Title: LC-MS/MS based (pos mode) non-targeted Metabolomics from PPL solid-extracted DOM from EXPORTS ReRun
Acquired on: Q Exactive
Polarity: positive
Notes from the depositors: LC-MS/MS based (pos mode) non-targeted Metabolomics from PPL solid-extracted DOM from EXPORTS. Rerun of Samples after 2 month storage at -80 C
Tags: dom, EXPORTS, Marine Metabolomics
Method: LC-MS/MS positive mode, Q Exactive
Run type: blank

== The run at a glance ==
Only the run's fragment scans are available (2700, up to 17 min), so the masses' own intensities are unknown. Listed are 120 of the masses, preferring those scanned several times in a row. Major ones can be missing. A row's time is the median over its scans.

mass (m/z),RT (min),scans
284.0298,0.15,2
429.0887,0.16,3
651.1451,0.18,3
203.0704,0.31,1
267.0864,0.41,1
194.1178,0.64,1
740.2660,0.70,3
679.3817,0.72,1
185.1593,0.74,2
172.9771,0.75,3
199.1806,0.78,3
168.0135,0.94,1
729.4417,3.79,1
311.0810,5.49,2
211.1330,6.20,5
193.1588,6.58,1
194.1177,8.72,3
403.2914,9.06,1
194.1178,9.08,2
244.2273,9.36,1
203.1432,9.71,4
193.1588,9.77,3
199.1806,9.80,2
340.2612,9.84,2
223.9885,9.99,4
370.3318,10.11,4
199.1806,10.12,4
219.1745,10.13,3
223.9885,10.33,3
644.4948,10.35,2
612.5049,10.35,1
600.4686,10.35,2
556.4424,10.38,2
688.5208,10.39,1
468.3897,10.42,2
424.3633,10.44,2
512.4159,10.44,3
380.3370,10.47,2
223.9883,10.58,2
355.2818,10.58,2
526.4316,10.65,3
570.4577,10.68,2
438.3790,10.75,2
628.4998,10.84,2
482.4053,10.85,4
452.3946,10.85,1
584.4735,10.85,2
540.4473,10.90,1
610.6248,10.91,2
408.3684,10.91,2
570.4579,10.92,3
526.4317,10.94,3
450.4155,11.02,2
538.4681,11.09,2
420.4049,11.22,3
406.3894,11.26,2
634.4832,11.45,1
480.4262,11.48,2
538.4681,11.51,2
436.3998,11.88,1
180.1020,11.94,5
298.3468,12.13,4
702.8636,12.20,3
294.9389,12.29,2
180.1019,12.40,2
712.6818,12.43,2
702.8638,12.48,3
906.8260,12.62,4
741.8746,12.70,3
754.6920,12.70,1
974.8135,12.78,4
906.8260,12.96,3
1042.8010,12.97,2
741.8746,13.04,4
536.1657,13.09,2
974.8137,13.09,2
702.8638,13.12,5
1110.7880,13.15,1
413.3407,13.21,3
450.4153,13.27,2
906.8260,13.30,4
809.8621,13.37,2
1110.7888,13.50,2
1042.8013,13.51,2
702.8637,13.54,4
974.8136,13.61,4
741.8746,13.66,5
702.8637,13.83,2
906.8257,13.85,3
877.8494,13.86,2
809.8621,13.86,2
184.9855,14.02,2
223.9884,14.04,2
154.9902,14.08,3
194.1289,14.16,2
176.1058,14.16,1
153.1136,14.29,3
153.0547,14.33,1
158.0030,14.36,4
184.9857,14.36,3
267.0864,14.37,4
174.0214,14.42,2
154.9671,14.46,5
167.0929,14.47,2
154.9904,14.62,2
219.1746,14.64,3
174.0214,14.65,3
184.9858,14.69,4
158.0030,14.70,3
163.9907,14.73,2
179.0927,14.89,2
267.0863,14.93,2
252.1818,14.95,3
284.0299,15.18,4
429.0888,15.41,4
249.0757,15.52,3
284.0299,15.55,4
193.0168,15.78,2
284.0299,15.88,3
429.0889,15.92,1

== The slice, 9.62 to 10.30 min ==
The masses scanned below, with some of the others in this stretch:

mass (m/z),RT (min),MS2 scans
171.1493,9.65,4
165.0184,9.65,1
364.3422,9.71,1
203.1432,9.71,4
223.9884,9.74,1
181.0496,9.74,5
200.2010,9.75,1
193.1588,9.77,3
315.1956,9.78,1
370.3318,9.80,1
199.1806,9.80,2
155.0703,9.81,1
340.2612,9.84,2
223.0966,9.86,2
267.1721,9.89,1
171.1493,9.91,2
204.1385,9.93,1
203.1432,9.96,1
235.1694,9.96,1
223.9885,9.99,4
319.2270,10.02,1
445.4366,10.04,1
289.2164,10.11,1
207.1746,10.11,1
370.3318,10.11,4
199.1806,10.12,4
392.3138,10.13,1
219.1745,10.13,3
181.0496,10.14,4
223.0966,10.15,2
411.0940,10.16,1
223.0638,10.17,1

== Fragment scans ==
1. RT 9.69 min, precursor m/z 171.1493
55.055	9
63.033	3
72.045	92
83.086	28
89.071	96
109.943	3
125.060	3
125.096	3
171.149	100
Likely formula C9H18N2O ([M+H]+, ion C9H19N2O+).
Peaks: 171.149 C9H19N2O+ precursor; 89.071 C3H9N2O+; 83.086 C6H11+; 72.045 C3H6NO+; 55.055 C4H7+
Ranked candidates for C9H18N2O [M+H]+: 3-Cyclohexyl-1,1-dimethylurea, CN(C)C(=O)NC1CCCCC1, p=0.14; none of these, p=0.86

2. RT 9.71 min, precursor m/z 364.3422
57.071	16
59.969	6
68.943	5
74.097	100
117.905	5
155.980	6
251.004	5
Best ion formula, uncertain: C20H46NO4+.
Peaks: 74.097 C4H12N+; 57.071 C4H9+

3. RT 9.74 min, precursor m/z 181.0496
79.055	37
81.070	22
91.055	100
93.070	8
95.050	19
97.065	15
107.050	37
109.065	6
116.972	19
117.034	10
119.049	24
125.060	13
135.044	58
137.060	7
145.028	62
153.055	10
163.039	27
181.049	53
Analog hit: Cantharidin | CC12C(=O)OC(=O)C1(C)C1CCC2O1 | [M+H]+ | delta -16.0313 | -CH4. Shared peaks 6, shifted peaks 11. Likely C9H8O4, observed as [M+H]+. Treat the relationship as a lead only.
Peaks: 181.049 C9H9O4+ precursor; 163.039 C9H7O3+; 153.055 C8H9O3+; 137.060 C8H9O2+; 135.044 C8H7O2+; 125.060 C7H9O2+; 117.034 C8H5O+; 109.065 C7H9O+; 107.050 C7H7O+; 95.050 C6H7O+; 93.070 C7H9+; 91.055 C7H7+; 81.070 C6H9+; 79.055 C6H7+

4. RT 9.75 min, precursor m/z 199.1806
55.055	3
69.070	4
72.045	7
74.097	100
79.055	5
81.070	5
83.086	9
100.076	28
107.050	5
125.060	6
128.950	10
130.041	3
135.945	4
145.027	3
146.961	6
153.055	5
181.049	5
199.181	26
Likely formula C11H22N2O ([M+H]+, ion C11H23N2O+).
Peaks: 199.181 C11H23N2O+ precursor; 107.050 C7H7O+; 100.076 C5H10NO+; 83.086 C6H11+; 81.070 C6H9+; 79.055 C6H7+; 74.097 C4H12N+; 72.045 C3H6NO+
Ranked candidates for C11H22N2O [M+H]+: 3-cyclohexyl-1,1-diethylurea, CCN(CC)C(=O)NC1CCCCC1, p=0.20; none of these, p=0.80

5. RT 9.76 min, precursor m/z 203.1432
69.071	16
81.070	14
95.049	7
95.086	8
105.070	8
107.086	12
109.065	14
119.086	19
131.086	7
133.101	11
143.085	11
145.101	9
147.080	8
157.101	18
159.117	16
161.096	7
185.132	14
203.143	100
Composition C14H19O+; not identified further.
Peaks: 203.143 C14H19O+ precursor; 185.132 C14H17+; 161.096 C11H13O+; 159.117 C12H15+; 157.101 C12H13+; 147.080 C10H11O+; 145.101 C11H13+; 143.085 C11H11+; 133.101 C10H13+; 131.086 C10H11+; 119.086 C9H11+; 109.065 C7H9O+; 107.086 C8H11+; 105.070 C8H9+; 95.086 C7H11+; 95.049 C6H7O+; 81.070 C6H9+; 69.071 C5H9+

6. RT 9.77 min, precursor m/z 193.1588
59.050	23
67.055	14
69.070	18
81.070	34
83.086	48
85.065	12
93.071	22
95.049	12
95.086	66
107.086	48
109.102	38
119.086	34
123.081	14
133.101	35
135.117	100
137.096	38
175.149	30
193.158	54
Likely formula C13H20O ([M+H]+, ion C13H21O+).
Peaks: 193.158 C13H21O+ precursor; 175.149 C13H19+; 137.096 C9H13O+; 135.117 C10H15+; 133.101 C10H13+; 123.081 C8H11O+; 119.086 C9H11+; 109.102 C8H13+; 107.086 C8H11+; 95.086 C7H11+; 95.049 C6H7O+; 93.071 C7H9+; 85.065 C5H9O+; 83.086 C6H11+; 81.070 C6H9+; 69.070 C5H9+; 67.055 C5H7+; 59.050 C3H7O+
Ranked candidates for C13H20O [M+H]+: beta-ionone, CC(=O)C=CC1=C(C)CCCC1(C)C, p=0.29; 2-methyl-3-(2,6,6-trimethylcyclohex-2-en-1-yl)prop-2-enal, CC(C=O)=CC1C(C)=CCCC1(C)C, p=0.04; 3a,6-dimethyl-6a-propan-2-yl-3,4-dihydro-1H-pentalen-2-one, CC1=CCC2(C)CC(=O)CC12C(C)C, p=0.04; CC(C)=C1CCC2(C)CC(=O)CC12C, p=0.03; none of these, p=0.60

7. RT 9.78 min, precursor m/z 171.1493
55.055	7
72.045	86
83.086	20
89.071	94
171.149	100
Likely formula C9H18N2O ([M+H]+, ion C9H19N2O+).
Peaks: 171.149 C9H19N2O+ precursor; 89.071 C3H9N2O+; 83.086 C6H11+; 72.045 C3H6NO+; 55.055 C4H7+
Ranked candidates for C9H18N2O [M+H]+: 3-Cyclohexyl-1,1-dimethylurea, CN(C)C(=O)NC1CCCCC1, p=0.14; none of these, p=0.86

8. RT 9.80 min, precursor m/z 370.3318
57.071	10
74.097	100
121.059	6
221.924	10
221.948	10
Composition C22H44NO3+; not identified further.
Peaks: 74.097 C4H12N+; 57.071 C4H9+

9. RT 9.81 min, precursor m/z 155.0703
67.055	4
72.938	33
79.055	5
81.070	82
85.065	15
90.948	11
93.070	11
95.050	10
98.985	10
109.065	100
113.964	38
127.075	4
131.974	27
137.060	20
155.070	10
Composition C8H11O3+; not identified further.
Peaks: 155.070 C8H11O3+ precursor; 137.060 C8H9O2+; 109.065 C7H9O+; 95.050 C6H7O+; 93.070 C7H9+; 85.065 C5H9O+; 81.070 C6H9+; 79.055 C6H7+; 67.055 C5H7+

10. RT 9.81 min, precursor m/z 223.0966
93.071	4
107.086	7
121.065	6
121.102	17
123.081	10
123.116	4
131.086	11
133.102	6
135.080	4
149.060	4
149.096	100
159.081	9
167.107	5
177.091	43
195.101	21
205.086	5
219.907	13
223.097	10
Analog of Cantharidin (CC12C(=O)OC(=O)C1(C)C1CCC2O1); mass difference +26.0157, +C2H2. (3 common, 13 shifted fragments) That gives C12H14O4 ([M+H]+). Most simply C2H2 more (two carbons and a double bond), position undetermined. The scaffold is a hypothesis.
Peaks: 223.097 C12H15O4+ precursor; 205.086 C12H13O3+; 195.101 C11H15O3+; 177.091 C11H13O2+; 167.107 C10H15O2+; 159.081 C11H11O+; 149.096 C10H13O+; 149.060 C9H9O2+; 135.080 C9H11O+; 133.102 C10H13+; 131.086 C10H11+; 123.081 C8H11O+; 121.102 C9H13+; 121.065 C8H9O+; 107.086 C8H11+; 93.071 C7H9+

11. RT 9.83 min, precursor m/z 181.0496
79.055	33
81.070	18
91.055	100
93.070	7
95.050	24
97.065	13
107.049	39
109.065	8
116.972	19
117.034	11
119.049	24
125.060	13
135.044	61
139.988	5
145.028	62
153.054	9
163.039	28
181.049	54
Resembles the [M+H]+ spectrum of Cantharidin (CC12C(=O)OC(=O)C1(C)C1CCC2O1, m/z 197.0808); the precursor differs by -CH4. (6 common, 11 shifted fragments) Ion C9H9O4+, neutral C9H8O4. Treat the relationship as a lead only.
Peaks: 181.049 C9H9O4+ precursor; 163.039 C9H7O3+; 153.054 C8H9O3+; 135.044 C8H7O2+; 125.060 C7H9O2+; 117.034 C8H5O+; 109.065 C7H9O+; 107.049 C7H7O+; 95.050 C6H7O+; 93.070 C7H9+; 91.055 C7H7+; 81.070 C6H9+; 79.055 C6H7+

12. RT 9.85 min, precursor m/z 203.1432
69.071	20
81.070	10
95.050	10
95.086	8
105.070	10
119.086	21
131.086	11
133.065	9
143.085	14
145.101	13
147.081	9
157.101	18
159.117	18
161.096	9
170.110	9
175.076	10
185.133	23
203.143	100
Composition C14H19O+; not identified further.
Peaks: 203.143 C14H19O+ precursor; 185.133 C14H17+; 170.110 C13H14+•; 161.096 C11H13O+; 159.117 C12H15+; 157.101 C12H13+; 147.081 C10H11O+; 143.085 C11H11+; 133.065 C9H9O+; 131.086 C10H11+; 119.086 C9H11+; 105.070 C8H9+; 95.086 C7H11+; 95.050 C6H7O+; 81.070 C6H9+; 69.071 C5H9+

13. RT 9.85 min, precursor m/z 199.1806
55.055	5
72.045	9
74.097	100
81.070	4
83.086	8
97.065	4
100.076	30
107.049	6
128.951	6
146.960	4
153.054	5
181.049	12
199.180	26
Likely formula C11H22N2O ([M+H]+, ion C11H23N2O+). Likely class: Organic carbonic acids and derivatives.
Peaks: 199.180 C11H23N2O+ precursor; 107.049 C7H7O+; 100.076 C5H10NO+; 83.086 C6H11+; 81.070 C6H9+; 74.097 C4H12N+; 72.045 C3H6NO+; 55.055 C4H7+
Ranked candidates for C11H22N2O [M+H]+: 3-cyclohexyl-1,1-diethylurea, CCN(CC)C(=O)NC1CCCCC1, p=0.20; none of these, p=0.80

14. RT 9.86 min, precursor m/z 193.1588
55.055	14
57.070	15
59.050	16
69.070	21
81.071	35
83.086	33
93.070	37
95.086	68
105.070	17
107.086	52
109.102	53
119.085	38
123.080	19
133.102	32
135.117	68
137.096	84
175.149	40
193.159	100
Likely formula C13H20O ([M+H]+, ion C13H21O+).
Peaks: 193.159 C13H21O+ precursor; 175.149 C13H19+; 137.096 C9H13O+; 135.117 C10H15+; 133.102 C10H13+; 123.080 C8H11O+; 119.085 C9H11+; 109.102 C8H13+; 107.086 C8H11+; 105.070 C8H9+; 95.086 C7H11+; 93.070 C7H9+; 83.086 C6H11+; 81.071 C6H9+; 69.070 C5H9+; 59.050 C3H7O+; 57.070 C4H9+; 55.055 C4H7+
Ranked candidates for C13H20O [M+H]+: beta-ionone, CC(=O)C=CC1=C(C)CCCC1(C)C, p=0.29; 2-methyl-3-(2,6,6-trimethylcyclohex-2-en-1-yl)prop-2-enal, CC(C=O)=CC1C(C)=CCCC1(C)C, p=0.04; 3a,6-dimethyl-6a-propan-2-yl-3,4-dihydro-1H-pentalen-2-one, CC1=CCC2(C)CC(=O)CC12C(C)C, p=0.04; CC(C)=C1CCC2(C)CC(=O)CC12C, p=0.03; none of these, p=0.60

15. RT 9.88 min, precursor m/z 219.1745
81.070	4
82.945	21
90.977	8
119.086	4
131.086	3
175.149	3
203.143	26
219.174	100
Composition C15H23O+; not identified further.
Peaks: 219.174 C15H23O+ precursor; 203.143 C14H19O+; 175.149 C13H19+; 131.086 C10H11+; 119.086 C9H11+; 81.070 C6H9+
Ranked candidates for C15H22O [M+H]+: 3,5-Di-tert-butylbenzaldehyde, CC(C)(C)c1cc(C=O)cc(C(C)(C)C)c1, p=0.18; none of these, p=0.82

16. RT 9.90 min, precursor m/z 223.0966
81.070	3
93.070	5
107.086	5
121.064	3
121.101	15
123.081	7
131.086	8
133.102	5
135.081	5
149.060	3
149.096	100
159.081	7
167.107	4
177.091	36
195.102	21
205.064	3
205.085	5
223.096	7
Likely formula C12H14O4 ([M+H]+, ion C12H15O4+).
Peaks: 223.096 C12H15O4+ precursor; 205.085 C12H13O3+; 195.102 C11H15O3+; 177.091 C11H13O2+; 159.081 C11H11O+; 149.096 C10H13O+; 135.081 C9H11O+; 133.102 C10H13+; 131.086 C10H11+; 123.081 C8H11O+; 121.101 C9H13+; 107.086 C8H11+; 93.070 C7H9+

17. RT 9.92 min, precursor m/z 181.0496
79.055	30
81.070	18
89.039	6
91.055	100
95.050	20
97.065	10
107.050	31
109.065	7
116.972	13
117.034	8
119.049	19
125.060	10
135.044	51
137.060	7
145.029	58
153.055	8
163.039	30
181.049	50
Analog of Cantharidin (CC12C(=O)OC(=O)C1(C)C1CCC2O1); mass difference -16.0313, -CH4. 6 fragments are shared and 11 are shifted. So [M+H]+ of C9H8O4. The scaffold is a hypothesis.
Peaks: 181.049 C9H9O4+ precursor; 163.039 C9H7O3+; 153.055 C8H9O3+; 137.060 C8H9O2+; 135.044 C8H7O2+; 125.060 C7H9O2+; 117.034 C8H5O+; 109.065 C7H9O+; 107.050 C7H7O+; 95.050 C6H7O+; 91.055 C7H7+; 89.039 C7H5+; 81.070 C6H9+; 79.055 C6H7+

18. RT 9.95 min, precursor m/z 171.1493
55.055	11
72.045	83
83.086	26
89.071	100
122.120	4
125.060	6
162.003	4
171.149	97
Likely formula C9H18N2O ([M+H]+, ion C9H19N2O+).
Peaks: 171.149 C9H19N2O+ precursor; 89.071 C3H9N2O+; 83.086 C6H11+; 72.045 C3H6NO+; 55.055 C4H7+
Ranked candidates for C9H18N2O [M+H]+: 3-Cyclohexyl-1,1-dimethylurea, CN(C)C(=O)NC1CCCCC1, p=0.14; none of these, p=0.86

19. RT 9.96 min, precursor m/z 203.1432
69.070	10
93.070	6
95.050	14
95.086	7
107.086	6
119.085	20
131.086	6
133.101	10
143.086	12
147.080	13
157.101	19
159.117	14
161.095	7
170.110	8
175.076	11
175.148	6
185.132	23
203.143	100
Composition C14H19O+; not identified further.
Peaks: 203.143 C14H19O+ precursor; 185.132 C14H17+; 175.148 C13H19+; 170.110 C13H14+•; 159.117 C12H15+; 157.101 C12H13+; 147.080 C10H11O+; 143.086 C11H11+; 133.101 C10H13+; 131.086 C10H11+; 119.085 C9H11+; 107.086 C8H11+; 95.086 C7H11+; 95.050 C6H7O+; 93.070 C7H9+; 69.070 C5H9+

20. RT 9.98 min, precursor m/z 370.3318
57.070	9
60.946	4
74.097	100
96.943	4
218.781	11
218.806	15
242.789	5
Composition C22H44NO3+; not identified further.
Peaks: 74.097 C4H12N+; 57.070 C4H9+

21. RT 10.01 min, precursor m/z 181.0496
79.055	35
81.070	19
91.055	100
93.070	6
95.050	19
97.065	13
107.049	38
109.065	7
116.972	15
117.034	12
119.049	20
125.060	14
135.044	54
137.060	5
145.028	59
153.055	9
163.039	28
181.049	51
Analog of Cantharidin (CC12C(=O)OC(=O)C1(C)C1CCC2O1); mass difference -16.0313, -CH4. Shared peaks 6, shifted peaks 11. Likely C9H8O4, observed as [M+H]+. The link is tentative.
Peaks: 181.049 C9H9O4+ precursor; 163.039 C9H7O3+; 153.055 C8H9O3+; 137.060 C8H9O2+; 135.044 C8H7O2+; 125.060 C7H9O2+; 117.034 C8H5O+; 109.065 C7H9O+; 107.049 C7H7O+; 95.050 C6H7O+; 93.070 C7H9+; 91.055 C7H7+; 81.070 C6H9+; 79.055 C6H7+

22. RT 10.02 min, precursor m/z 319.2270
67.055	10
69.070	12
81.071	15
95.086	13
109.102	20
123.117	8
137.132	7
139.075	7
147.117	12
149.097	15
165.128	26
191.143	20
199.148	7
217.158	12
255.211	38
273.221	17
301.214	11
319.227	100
Likely formula C20H30O3 ([M+H]+, ion C20H31O3+).
Peaks: 319.227 C20H31O3+ precursor; 273.221 C19H29O+; 255.211 C19H27+; 217.158 C15H21O+; 199.148 C15H19+; 191.143 C13H19O+; 165.128 C11H17O+; 149.097 C10H13O+; 147.117 C11H15+; 139.075 C8H11O2+; 137.132 C10H17+; 123.117 C9H15+; 109.102 C8H13+; 95.086 C7H11+; 81.071 C6H9+; 69.070 C5H9+; 67.055 C5H7+

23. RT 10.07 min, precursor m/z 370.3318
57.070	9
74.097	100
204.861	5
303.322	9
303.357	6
Composition C22H44NO3+; not identified further.
Peaks: 74.097 C4H12N+; 57.070 C4H9+

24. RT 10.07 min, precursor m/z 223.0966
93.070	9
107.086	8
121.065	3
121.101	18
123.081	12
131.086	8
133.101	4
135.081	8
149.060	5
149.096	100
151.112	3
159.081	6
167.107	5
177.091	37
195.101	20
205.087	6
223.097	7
Likely formula C12H14O4 ([M+H]+, ion C12H15O4+).
Peaks: 223.097 C12H15O4+ precursor; 205.087 C12H13O3+; 195.101 C11H15O3+; 177.091 C11H13O2+; 167.107 C10H15O2+; 159.081 C11H11O+; 149.096 C10H13O+; 149.060 C9H9O2+; 135.081 C9H11O+; 131.086 C10H11+; 123.081 C8H11O+; 121.101 C9H13+; 107.086 C8H11+; 93.070 C7H9+

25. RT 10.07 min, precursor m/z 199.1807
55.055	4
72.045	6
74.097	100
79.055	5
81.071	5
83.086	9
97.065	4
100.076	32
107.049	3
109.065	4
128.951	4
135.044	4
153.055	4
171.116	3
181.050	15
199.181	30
Likely formula C11H22N2O ([M+H]+, ion C11H23N2O+). Likely class: Organic carbonic acids and derivatives.
Peaks: 199.181 C11H23N2O+ precursor; 100.076 C5H10NO+; 83.086 C6H11+; 81.071 C6H9+; 79.055 C6H7+; 74.097 C4H12N+; 72.045 C3H6NO+
Ranked candidates for C11H22N2O [M+H]+: 3-cyclohexyl-1,1-diethylurea, CCN(CC)C(=O)NC1CCCCC1, p=0.20; none of these, p=0.80

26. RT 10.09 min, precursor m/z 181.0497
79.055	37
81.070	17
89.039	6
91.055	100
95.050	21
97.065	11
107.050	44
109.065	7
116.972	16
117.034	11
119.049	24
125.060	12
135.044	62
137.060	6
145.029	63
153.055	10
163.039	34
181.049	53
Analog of Cantharidin (CC12C(=O)OC(=O)C1(C)C1CCC2O1); mass difference -16.0313, -CH4. (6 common, 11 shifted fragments) That gives C9H8O4 ([M+H]+). The link is tentative.
Peaks: 181.049 C9H9O4+ precursor; 163.039 C9H7O3+; 153.055 C8H9O3+; 137.060 C8H9O2+; 135.044 C8H7O2+; 125.060 C7H9O2+; 117.034 C8H5O+; 109.065 C7H9O+; 107.050 C7H7O+; 95.050 C6H7O+; 91.055 C7H7+; 89.039 C7H5+; 81.070 C6H9+; 79.055 C6H7+

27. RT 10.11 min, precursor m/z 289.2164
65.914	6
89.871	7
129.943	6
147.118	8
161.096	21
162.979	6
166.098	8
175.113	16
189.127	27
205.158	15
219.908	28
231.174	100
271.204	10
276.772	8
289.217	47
Composition C19H29O2+; not identified further.
Peaks: 289.217 C19H29O2+ precursor; 231.174 C16H23O+; 205.158 C14H21O+; 189.127 C13H17O+; 175.113 C12H15O+; 161.096 C11H13O+
Ranked candidates for C19H28O2 [M+H]+: CC1COC(C)(c2ccc3c(c2)C(C)(C)CCC3(C)C)O1, p=0.22; Cc1cc2c(cc1C1OCC(C)O1)C(C)(C)CCC2(C)C, p=0.07; 1-[2,4,6-tri(propan-2-yl)phenyl]butane-1,3-dione, CC(=O)CC(=O)c1c(C(C)C)cc(C(C)C)cc1C(C)C, p=0.05; none of these, p=0.66

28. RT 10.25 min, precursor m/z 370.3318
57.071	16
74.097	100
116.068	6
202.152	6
Composition C22H44NO3+; not identified further.
Peaks: 74.097 C4H12N+; 57.071 C4H9+

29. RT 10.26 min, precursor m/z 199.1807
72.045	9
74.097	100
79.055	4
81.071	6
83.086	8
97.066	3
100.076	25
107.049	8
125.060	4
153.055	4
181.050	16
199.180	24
Likely formula C11H22N2O ([M+H]+, ion C11H23N2O+).
Peaks: 199.180 C11H23N2O+ precursor; 107.049 C7H7O+; 100.076 C5H10NO+; 83.086 C6H11+; 81.071 C6H9+; 74.097 C4H12N+; 72.045 C3H6NO+
Ranked candidates for C11H22N2O [M+H]+: 3-cyclohexyl-1,1-diethylurea, CCN(CC)C(=O)NC1CCCCC1, p=0.20; none of these, p=0.80

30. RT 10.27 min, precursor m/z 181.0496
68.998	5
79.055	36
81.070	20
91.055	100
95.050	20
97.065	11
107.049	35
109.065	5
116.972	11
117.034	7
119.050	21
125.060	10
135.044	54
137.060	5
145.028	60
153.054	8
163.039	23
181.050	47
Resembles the [M+H]+ spectrum of Cantharidin (CC12C(=O)OC(=O)C1(C)C1CCC2O1, m/z 197.0808); the precursor differs by -CH4. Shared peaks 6, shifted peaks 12. Formula C9H8O4, [M+H]+. The scaffold is a hypothesis.
Peaks: 181.050 C9H9O4+ precursor; 163.039 C9H7O3+; 153.054 C8H9O3+; 137.060 C8H9O2+; 135.044 C8H7O2+; 125.060 C7H9O2+; 117.034 C8H5O+; 109.065 C7H9O+; 107.049 C7H7O+; 95.050 C6H7O+; 91.055 C7H7+; 81.070 C6H9+; 79.055 C6H7+; 68.998 C3HO2+

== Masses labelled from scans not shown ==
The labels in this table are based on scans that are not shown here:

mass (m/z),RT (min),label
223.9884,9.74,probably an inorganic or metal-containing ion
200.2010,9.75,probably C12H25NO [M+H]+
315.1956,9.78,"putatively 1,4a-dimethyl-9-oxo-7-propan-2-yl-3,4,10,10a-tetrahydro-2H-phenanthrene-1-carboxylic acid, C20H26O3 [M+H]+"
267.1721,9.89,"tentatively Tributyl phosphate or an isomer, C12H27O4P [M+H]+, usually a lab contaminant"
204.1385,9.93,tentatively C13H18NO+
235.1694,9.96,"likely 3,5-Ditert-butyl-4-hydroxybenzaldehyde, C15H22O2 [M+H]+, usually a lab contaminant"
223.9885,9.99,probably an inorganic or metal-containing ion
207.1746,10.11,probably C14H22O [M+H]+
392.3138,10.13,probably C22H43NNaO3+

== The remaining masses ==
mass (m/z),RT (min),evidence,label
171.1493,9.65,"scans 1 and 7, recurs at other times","probably C9H18N2O [M+H]+ (perhaps background, or a peak's tail)"
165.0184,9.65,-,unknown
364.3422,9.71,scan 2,tentatively C20H46NO4+
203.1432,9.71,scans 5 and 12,C14H19O+
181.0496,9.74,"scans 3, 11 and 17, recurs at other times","probably C9H8O4 [M+H]+ (perhaps background, or a peak's tail)"
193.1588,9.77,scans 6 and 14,probably C13H20O [M+H]+
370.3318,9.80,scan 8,C22H44NO3+
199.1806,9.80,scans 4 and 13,probably C11H22N2O [M+H]+
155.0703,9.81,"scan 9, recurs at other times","C8H11O3+ (perhaps background, or a peak's tail)"
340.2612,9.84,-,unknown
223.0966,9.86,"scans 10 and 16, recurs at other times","probably C12H14O4 [M+H]+ (perhaps background, or a peak's tail)"
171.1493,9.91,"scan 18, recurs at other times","probably C9H18N2O [M+H]+ (perhaps background, or a peak's tail)"
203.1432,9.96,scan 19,C14H19O+
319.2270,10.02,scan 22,probably C20H30O3 [M+H]+
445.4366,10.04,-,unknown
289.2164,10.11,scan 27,C19H29O2+
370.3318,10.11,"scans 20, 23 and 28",C22H44NO3+
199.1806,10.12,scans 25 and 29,probably C11H22N2O [M+H]+
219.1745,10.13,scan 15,C15H23O+
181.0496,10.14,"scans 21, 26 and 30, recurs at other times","probably C9H8O4 [M+H]+ (perhaps background, or a peak's tail)"
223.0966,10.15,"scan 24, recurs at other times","probably C12H14O4 [M+H]+ (perhaps background, or a peak's tail)"
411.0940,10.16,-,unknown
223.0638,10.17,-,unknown